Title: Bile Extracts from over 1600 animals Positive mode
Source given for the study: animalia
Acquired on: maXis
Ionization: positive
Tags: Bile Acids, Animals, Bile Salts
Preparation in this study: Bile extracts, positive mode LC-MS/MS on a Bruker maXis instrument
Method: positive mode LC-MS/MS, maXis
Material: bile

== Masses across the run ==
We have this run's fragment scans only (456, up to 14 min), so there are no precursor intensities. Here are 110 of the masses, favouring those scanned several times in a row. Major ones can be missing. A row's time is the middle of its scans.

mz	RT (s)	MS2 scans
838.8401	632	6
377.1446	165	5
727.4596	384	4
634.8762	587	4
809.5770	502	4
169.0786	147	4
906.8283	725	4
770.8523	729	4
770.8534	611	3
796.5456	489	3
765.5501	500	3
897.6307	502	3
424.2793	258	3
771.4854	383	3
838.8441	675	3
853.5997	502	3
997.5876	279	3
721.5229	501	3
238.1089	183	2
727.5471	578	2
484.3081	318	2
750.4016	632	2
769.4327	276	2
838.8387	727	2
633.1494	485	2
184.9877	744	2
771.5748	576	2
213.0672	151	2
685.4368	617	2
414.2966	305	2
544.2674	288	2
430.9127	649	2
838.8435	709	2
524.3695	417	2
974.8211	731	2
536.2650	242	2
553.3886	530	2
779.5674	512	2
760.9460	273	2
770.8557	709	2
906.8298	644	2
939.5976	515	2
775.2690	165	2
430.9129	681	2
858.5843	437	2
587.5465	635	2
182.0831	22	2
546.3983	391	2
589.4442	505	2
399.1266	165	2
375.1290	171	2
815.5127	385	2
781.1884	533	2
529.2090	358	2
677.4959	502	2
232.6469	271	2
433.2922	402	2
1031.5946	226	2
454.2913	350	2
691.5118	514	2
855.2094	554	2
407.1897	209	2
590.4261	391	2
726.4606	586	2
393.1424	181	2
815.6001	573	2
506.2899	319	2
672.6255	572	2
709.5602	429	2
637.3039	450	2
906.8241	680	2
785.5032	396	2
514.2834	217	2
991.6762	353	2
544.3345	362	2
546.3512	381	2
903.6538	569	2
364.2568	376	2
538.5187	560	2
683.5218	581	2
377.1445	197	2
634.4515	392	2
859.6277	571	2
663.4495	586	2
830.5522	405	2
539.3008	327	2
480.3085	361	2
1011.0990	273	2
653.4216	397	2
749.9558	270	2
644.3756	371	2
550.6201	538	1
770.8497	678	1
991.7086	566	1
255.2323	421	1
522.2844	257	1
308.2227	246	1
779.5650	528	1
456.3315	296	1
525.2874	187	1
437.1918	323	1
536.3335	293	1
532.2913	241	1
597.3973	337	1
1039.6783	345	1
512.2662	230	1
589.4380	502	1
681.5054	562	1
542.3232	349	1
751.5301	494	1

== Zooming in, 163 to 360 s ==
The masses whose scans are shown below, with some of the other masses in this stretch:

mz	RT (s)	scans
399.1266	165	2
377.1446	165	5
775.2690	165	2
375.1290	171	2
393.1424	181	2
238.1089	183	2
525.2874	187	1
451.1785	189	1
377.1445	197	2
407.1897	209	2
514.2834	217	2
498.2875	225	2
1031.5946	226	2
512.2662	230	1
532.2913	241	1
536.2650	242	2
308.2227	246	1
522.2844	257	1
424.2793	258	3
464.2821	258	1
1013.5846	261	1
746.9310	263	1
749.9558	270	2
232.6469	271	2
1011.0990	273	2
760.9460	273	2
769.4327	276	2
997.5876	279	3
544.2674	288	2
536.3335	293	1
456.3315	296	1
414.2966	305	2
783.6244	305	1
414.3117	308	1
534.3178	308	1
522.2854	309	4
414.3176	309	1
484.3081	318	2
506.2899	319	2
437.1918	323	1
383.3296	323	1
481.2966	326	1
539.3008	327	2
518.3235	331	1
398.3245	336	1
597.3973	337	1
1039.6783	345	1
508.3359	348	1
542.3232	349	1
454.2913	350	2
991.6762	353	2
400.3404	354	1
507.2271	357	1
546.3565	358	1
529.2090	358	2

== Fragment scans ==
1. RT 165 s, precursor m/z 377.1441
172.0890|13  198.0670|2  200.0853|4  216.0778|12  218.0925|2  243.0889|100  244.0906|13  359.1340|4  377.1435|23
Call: Level 2: Riboflavin | C17H20N4O6 | [M+H]+ | Cc1cc2nc3c(=O)[nH]c(=O)nc-3n(CC(O)C(O)C(O)CO)c2cc1C.
Annotated peaks: 359.1340 = C17H19N4O5+ loss of H2O | 377.1435 = precursor

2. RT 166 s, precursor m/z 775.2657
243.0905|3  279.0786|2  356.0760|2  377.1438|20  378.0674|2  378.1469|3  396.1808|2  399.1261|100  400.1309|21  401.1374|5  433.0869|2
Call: Elutes with scan 1, and together they fit one molecule, C17H20N4O6, as [M+H]+ there and [2M+Na]+ here. The ion is then C34H40N8NaO12+.

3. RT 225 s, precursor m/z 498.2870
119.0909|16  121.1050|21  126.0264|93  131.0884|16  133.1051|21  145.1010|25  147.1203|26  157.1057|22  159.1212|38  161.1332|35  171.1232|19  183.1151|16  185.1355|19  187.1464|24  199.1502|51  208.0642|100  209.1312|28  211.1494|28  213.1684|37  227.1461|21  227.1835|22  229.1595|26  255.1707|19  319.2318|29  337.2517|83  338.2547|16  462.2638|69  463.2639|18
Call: Ion formula C26H44NO6S+; adduct and structure open. (p = 0.97).
Annotated peaks: 131.0884 = C7H15S+ | 133.1051 = C7H17S+ | 145.1010 = C11H13+ | 147.1203 = C8H19S+ | 159.1212 = C9H19S+ | 161.1332 = C12H17+ | 183.1151 = C14H15+ | 185.1355 = C11H21S+ | 187.1464 = C14H19+ | 199.1502 = C12H23S+ | 208.0642 = C7H14NO4S+ | 209.1312 = C16H17+ | 213.1684 = C13H25S+ | 227.1461 = C13H23OS+ | 227.1835 = C14H27S+ | 229.1595 = C16H21O+ | 337.2517 = C24H33O+ | 462.2638 = C26H40NO4S+ loss of 2 H2O

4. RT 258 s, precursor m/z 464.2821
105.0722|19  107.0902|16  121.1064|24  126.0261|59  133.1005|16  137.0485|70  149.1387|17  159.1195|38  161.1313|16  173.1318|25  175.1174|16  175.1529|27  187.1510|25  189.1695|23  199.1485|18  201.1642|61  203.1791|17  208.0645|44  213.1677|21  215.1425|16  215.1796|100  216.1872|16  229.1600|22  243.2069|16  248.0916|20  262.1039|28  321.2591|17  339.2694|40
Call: [M+H-2H2O]+ of C26H45NO6S: Taurodeoxycholic acid, CC(CCC(=O)NCCS(=O)(=O)O)C1CCC2C3CCC4CC(O)CCC4(C)C3CC(O)C12C, or an isomer much like it. (p = 0.93). Likely class: Steroids and steroid derivatives.
Annotated peaks: 105.0722 = C5H13S+ | 133.1005 = C10H13+ | 159.1195 = C9H19S+ | 161.1313 = C12H17+ | 173.1318 = C13H17+ | 187.1510 = C11H23S+ | 199.1485 = C15H19+ | 201.1642 = C15H21+ | 203.1791 = C15H23+ | 208.0645 = C7H14NO4S+ | 213.1677 = C13H25S+ | 215.1425 = C15H19O+ | 215.1796 = C16H23+ | 248.0916 = C13H14NO4+
Structure candidates, most likely first: Taurodeoxycholic acid, CC(CCC(=O)NCCS(=O)(=O)O)C1CCC2C3CCC4CC(O)CCC4(C)C3CC(O)C12C as [M+H-2H2O]+ 48% | Taurochenodeoxycholic acid, CC(CCC(=O)NCCS(=O)(=O)O)C1CCC2C3C(O)CC4CC(O)CCC4(C)C3CCC12C as [M+H-2H2O]+ 10% | CC(CCC(=O)NCCS(=O)(=O)O)C1CCC2C3CC=C4CC(O)CCC4(C)C3CCC12C as [M+H-H2O]+ 8% | CC(CCC(=O)NCCS(=O)(=O)O)C1CCC2C1C(C)CC1C2C(O)CC2CC(O)CCC21C as [M+H-2H2O]+ 7% | other 27%

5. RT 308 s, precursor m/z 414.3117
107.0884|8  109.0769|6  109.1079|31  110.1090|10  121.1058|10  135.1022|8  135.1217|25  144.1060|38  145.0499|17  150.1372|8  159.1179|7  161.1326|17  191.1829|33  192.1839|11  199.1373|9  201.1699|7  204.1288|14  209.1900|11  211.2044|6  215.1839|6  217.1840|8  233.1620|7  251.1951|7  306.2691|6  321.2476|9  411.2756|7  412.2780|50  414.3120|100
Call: By mass alone: 161.1326 C12H17+, 159.1179 C12H15+, 109.0769 C6H9N2+.

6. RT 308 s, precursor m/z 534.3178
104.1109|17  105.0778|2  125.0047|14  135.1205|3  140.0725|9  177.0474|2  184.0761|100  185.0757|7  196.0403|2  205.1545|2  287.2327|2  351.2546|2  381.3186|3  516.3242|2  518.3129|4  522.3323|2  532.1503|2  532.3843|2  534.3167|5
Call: Ion formula C26H49NO8P+; adduct and structure open. A better scan would help confirm this. (p = 0.95).
Annotated peaks: 184.0761 = C12H10NO+ | 534.3167 = precursor

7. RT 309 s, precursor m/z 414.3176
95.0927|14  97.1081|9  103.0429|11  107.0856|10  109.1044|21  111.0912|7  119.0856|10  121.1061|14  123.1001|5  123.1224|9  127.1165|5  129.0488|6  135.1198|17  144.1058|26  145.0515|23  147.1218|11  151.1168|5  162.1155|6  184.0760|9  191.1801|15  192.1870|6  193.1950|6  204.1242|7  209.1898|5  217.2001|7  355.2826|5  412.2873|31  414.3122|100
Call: By mass alone: 119.0856 C9H11+, 111.0912 C6H11N2+, 107.0856 C8H11+.

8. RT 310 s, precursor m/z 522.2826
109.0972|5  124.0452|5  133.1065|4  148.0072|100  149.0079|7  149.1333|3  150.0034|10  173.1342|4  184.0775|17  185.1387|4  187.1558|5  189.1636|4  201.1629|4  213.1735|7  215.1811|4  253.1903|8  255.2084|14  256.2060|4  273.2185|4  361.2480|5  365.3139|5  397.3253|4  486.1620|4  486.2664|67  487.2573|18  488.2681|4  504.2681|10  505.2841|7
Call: [M+Na]+ of C26H45NO6S; probably Taurochenodeoxycholic acid, CC(CCC(=O)NCCS(=O)(=O)O)C1CCC2C3C(O)CC4CC(O)CCC4(C)C3CCC12C or a near isomer. (p = 0.83).
Annotated peaks: 148.0072 = C4H6NO3S+ | 150.0034 = C3H4NO6+ | 173.1342 = C10H21S+ | 189.1636 = C14H21+ | 201.1629 = C15H21+
Structure candidates for C26H45NO6S [M+Na]+, most likely first: Taurochenodeoxycholic acid, CC(CCC(=O)NCCS(=O)(=O)O)C1CCC2C3C(O)CC4CC(O)CCC4(C)C3CCC12C 37% | Taurodeoxycholic acid, CC(CCC(=O)NCCS(=O)(=O)O)C1CCC2C3CCC4CC(O)CCC4(C)C3CC(O)C12C 9% | other 54%

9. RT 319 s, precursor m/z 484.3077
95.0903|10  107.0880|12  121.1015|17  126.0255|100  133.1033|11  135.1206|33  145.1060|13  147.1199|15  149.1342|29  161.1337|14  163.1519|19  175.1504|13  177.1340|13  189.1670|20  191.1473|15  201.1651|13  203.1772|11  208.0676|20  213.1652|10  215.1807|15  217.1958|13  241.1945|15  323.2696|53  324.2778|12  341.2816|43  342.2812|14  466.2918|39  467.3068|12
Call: Ion formula C26H46NO5S+; adduct and structure open. A better scan would help confirm this.

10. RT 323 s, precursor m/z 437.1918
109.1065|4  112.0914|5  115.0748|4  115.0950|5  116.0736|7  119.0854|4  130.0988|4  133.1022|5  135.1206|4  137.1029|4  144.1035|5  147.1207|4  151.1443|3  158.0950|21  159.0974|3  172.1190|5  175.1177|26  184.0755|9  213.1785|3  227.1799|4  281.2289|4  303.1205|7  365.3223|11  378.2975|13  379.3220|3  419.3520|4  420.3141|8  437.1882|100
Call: By mass alone: 133.1022 C10H13+, 119.0854 C9H11+.

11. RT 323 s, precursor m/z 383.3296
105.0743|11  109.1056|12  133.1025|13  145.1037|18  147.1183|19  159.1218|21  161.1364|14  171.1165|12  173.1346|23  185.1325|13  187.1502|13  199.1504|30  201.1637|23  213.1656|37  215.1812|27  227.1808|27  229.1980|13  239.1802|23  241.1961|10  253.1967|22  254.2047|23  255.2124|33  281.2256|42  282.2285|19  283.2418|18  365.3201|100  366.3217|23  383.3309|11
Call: Ion formula C27H43O+; adduct and structure open. A better scan would help confirm this.

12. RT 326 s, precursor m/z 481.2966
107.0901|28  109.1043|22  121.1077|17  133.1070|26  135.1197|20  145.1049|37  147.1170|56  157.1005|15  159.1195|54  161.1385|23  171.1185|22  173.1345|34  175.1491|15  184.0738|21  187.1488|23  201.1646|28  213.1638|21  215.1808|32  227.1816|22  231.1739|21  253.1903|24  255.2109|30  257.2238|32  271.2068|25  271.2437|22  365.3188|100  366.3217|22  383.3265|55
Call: Likely formula C27H48O7S ([M+H-2H2O]+, ion C27H45O5S+). (p = 0.79).
Annotated peaks: 145.1049 = C8H17S+ | 147.1170 = C11H15+ | 157.1005 = C12H13+ | 159.1195 = C9H19S+ | 171.1185 = C10H19S+ | 173.1345 = C10H21S+ | 175.1491 = C13H19+ | 187.1488 = C14H19+ | 201.1646 = C15H21+ | 213.1638 = C16H21+ | 227.1816 = C14H27S+ | 231.1739 = C16H23O+ | 255.2109 = C19H27+ | 257.2238 = C19H29+

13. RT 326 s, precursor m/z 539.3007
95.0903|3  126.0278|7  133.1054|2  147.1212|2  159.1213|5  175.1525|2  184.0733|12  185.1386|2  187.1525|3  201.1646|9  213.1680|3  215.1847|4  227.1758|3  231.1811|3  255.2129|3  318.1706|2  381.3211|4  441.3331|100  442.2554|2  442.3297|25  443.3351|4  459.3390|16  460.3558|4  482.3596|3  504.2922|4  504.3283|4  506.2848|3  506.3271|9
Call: Likely formula C27H48O7S ([M+Na]+, ion C27H48NaO7S+). (p = 0.90).
Annotated peaks: 201.1646 = C15H21+ | 441.3331 = C27H46NaO3+ loss of H2O4S

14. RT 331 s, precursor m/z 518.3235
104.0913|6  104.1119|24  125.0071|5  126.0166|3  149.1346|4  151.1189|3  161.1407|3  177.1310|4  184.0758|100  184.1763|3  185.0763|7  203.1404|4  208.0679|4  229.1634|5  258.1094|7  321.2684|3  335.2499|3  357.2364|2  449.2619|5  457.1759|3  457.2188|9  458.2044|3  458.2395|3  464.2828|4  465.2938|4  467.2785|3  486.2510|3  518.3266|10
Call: A weak lead: LPC 18:3, C26H48NO7P, [M+H]+. (p = 0.59).
Annotated peaks: 184.0758 = C12H10NO+ | 258.1094 = C8H21NO6P+ | 449.2619 = C22H42O7P+ loss of C4H7N | 465.2938 = C23H46O7P+ loss of C3H3N | 518.3266 = precursor

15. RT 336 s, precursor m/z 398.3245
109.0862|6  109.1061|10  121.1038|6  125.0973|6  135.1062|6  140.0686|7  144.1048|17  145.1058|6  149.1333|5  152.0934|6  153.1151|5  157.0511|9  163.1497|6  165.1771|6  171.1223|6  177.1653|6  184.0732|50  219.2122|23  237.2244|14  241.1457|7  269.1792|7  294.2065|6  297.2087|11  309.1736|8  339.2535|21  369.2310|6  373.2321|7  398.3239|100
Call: Mass differences fit C3H9N to 339.2535. By mass alone: 149.1333 C11H17+.

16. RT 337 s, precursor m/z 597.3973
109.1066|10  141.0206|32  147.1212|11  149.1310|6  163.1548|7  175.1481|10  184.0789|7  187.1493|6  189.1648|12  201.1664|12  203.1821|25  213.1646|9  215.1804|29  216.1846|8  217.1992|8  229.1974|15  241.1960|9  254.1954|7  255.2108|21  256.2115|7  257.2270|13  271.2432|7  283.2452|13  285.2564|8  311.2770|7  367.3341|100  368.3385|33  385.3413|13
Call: Likely formula C33H56O9 ([M+H]+, ion C33H57O9+). A better scan would help confirm this. (p = 0.71).
Annotated peaks: 149.1310 = C11H17+ | 175.1481 = C13H19+ | 187.1493 = C14H19+ | 189.1648 = C14H21+ | 213.1646 = C16H21+ | 215.1804 = C16H23+ | 241.1960 = C18H25+ | 255.2108 = C19H27+ | 257.2270 = C19H29+ | 271.2432 = C20H31+ | 285.2564 = C21H33+ | 367.3341 = C27H43+

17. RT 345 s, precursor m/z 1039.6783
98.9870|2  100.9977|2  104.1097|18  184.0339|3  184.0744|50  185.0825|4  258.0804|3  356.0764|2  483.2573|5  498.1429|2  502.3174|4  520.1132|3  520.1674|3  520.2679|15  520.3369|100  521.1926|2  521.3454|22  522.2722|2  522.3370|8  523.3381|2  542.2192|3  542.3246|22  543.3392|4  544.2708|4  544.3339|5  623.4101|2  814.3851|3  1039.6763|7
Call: Best ion formula, uncertain: C52H101N2O14P2+. Much of the strong signal is not assigned to this ion.

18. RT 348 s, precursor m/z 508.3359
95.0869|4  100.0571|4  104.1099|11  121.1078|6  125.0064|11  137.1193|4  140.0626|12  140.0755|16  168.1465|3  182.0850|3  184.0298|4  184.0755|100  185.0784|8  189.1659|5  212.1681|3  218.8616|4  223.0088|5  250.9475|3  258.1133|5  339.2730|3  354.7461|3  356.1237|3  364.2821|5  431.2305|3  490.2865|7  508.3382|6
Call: Probably LPC 17:1, C25H50NO7P, as [M+H]+. (p = 0.76).
Annotated peaks: 184.0755 = C12H10NO+ | 364.2821 = C22H38NO3+ | 508.3382 = precursor

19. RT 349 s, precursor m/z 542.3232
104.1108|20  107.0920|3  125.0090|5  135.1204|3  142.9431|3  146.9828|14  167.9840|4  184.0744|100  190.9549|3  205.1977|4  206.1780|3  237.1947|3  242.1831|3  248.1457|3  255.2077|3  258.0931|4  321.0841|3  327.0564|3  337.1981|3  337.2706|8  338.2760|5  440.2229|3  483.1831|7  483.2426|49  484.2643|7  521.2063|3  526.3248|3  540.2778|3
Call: Best ion formula, uncertain: C26H50NNaO7P+. A better scan would help confirm this. (p = 0.72)

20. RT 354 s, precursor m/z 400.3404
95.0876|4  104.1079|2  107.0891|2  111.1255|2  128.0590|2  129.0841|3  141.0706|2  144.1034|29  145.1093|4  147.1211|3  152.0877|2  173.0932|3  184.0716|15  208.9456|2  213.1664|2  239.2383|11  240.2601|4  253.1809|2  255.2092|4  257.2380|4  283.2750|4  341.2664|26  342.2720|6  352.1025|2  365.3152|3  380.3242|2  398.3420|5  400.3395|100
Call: Mass differences fit C3H9N to 341.2664. By mass alone: 141.0706 C11H9+, 104.1079 C5H14NO+.

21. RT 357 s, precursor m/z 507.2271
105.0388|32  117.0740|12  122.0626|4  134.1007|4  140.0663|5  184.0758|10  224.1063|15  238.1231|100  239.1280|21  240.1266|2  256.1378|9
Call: [M+H]+ of Asperphenamate (C32H30N2O4); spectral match. c1cccc(C(=O)NC(Cc2ccccc2)C(=O)OCC(Cc2ccccc2)NC(=O)c2ccccc2)c1.
Annotated peaks: 224.1063 = C15H14NO+ | 238.1231 = C16H16NO+

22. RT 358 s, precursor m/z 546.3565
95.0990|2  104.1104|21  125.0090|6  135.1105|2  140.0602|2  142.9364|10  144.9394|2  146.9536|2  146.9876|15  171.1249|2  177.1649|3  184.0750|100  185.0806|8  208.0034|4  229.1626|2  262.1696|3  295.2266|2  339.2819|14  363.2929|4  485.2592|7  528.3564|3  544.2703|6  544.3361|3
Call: Likely formula C28H52NO7P ([M+H]+, ion C28H53NO7P+). (p = 0.80). Likely class: Glycerophospholipids.
Annotated peaks: 184.0750 = C12H10NO+

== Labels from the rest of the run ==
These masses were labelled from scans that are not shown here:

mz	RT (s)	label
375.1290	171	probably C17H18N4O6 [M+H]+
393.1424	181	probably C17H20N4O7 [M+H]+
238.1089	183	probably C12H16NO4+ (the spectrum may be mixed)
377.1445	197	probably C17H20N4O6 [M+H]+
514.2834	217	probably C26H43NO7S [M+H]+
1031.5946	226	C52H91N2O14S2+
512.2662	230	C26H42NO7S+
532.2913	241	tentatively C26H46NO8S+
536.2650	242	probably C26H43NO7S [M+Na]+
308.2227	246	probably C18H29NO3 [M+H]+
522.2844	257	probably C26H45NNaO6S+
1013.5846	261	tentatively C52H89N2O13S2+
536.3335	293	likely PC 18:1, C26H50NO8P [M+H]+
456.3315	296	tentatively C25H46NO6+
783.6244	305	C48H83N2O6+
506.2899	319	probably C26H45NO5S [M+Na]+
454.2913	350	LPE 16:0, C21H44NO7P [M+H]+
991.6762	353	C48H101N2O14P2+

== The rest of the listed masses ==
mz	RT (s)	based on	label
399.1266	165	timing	probably [M+Na]+ of the molecule that gives 377.1446 (putatively Riboflavin)
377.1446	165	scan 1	putatively Riboflavin, C17H20N4O6 [M+H]+
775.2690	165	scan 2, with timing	probably [2M+Na]+ of the molecule that gives 377.1446 (putatively Riboflavin)
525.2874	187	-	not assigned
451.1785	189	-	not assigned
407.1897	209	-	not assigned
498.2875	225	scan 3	C26H44NO6S+
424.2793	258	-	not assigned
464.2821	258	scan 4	Taurodeoxycholic acid or an isomer, C26H45NO6S [M+H-2H2O]+
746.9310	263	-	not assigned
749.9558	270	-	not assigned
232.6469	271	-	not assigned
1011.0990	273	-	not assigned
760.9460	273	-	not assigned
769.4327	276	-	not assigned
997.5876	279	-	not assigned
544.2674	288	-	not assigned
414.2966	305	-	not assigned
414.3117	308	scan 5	not assigned
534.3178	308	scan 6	probably C26H49NO8P+
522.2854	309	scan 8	likely Taurochenodeoxycholic acid or an isomer, C26H45NO6S [M+Na]+
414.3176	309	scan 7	not assigned
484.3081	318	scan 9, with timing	probably [M+H]+ of the molecule that gives 506.2899 (C26H45NO5S)
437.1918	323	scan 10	not assigned
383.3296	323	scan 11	probably C27H43O+
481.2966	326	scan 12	probably C27H48O7S [M+H-2H2O]+
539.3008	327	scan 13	probably C27H48O7S [M+Na]+
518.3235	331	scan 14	tentatively LPC 18:3, C26H48NO7P [M+H]+
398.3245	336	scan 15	not assigned
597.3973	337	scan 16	probably C33H56O9 [M+H]+
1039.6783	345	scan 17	tentatively C52H101N2O14P2+ (the spectrum may be mixed)
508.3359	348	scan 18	likely LPC 17:1, C25H50NO7P [M+H]+
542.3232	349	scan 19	tentatively C26H50NNaO7P+
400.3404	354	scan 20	not assigned
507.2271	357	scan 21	putatively Asperphenamate, C32H30N2O4 [M+H]+
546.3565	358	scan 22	probably C28H52NO7P [M+H]+
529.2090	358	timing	probably [M+Na]+ of the molecule that gives 507.2271 (putatively Asperphenamate)

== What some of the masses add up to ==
- At 165 s, 3 masses probably come from one molecule, putatively Riboflavin (C17H20N4O6): 377.1446 [M+H]+, 399.1266 [M+Na]+ and 775.2690 [2M+Na]+.
- At 319 s, 2 masses probably come from one molecule, C26H45NO5S: 506.2899 [M+Na]+ and 484.3081 [M+H]+.
- At 357 s, 2 masses probably come from one molecule, putatively Asperphenamate (C32H30N2O4): 507.2271 [M+H]+ and 529.2090 [M+Na]+.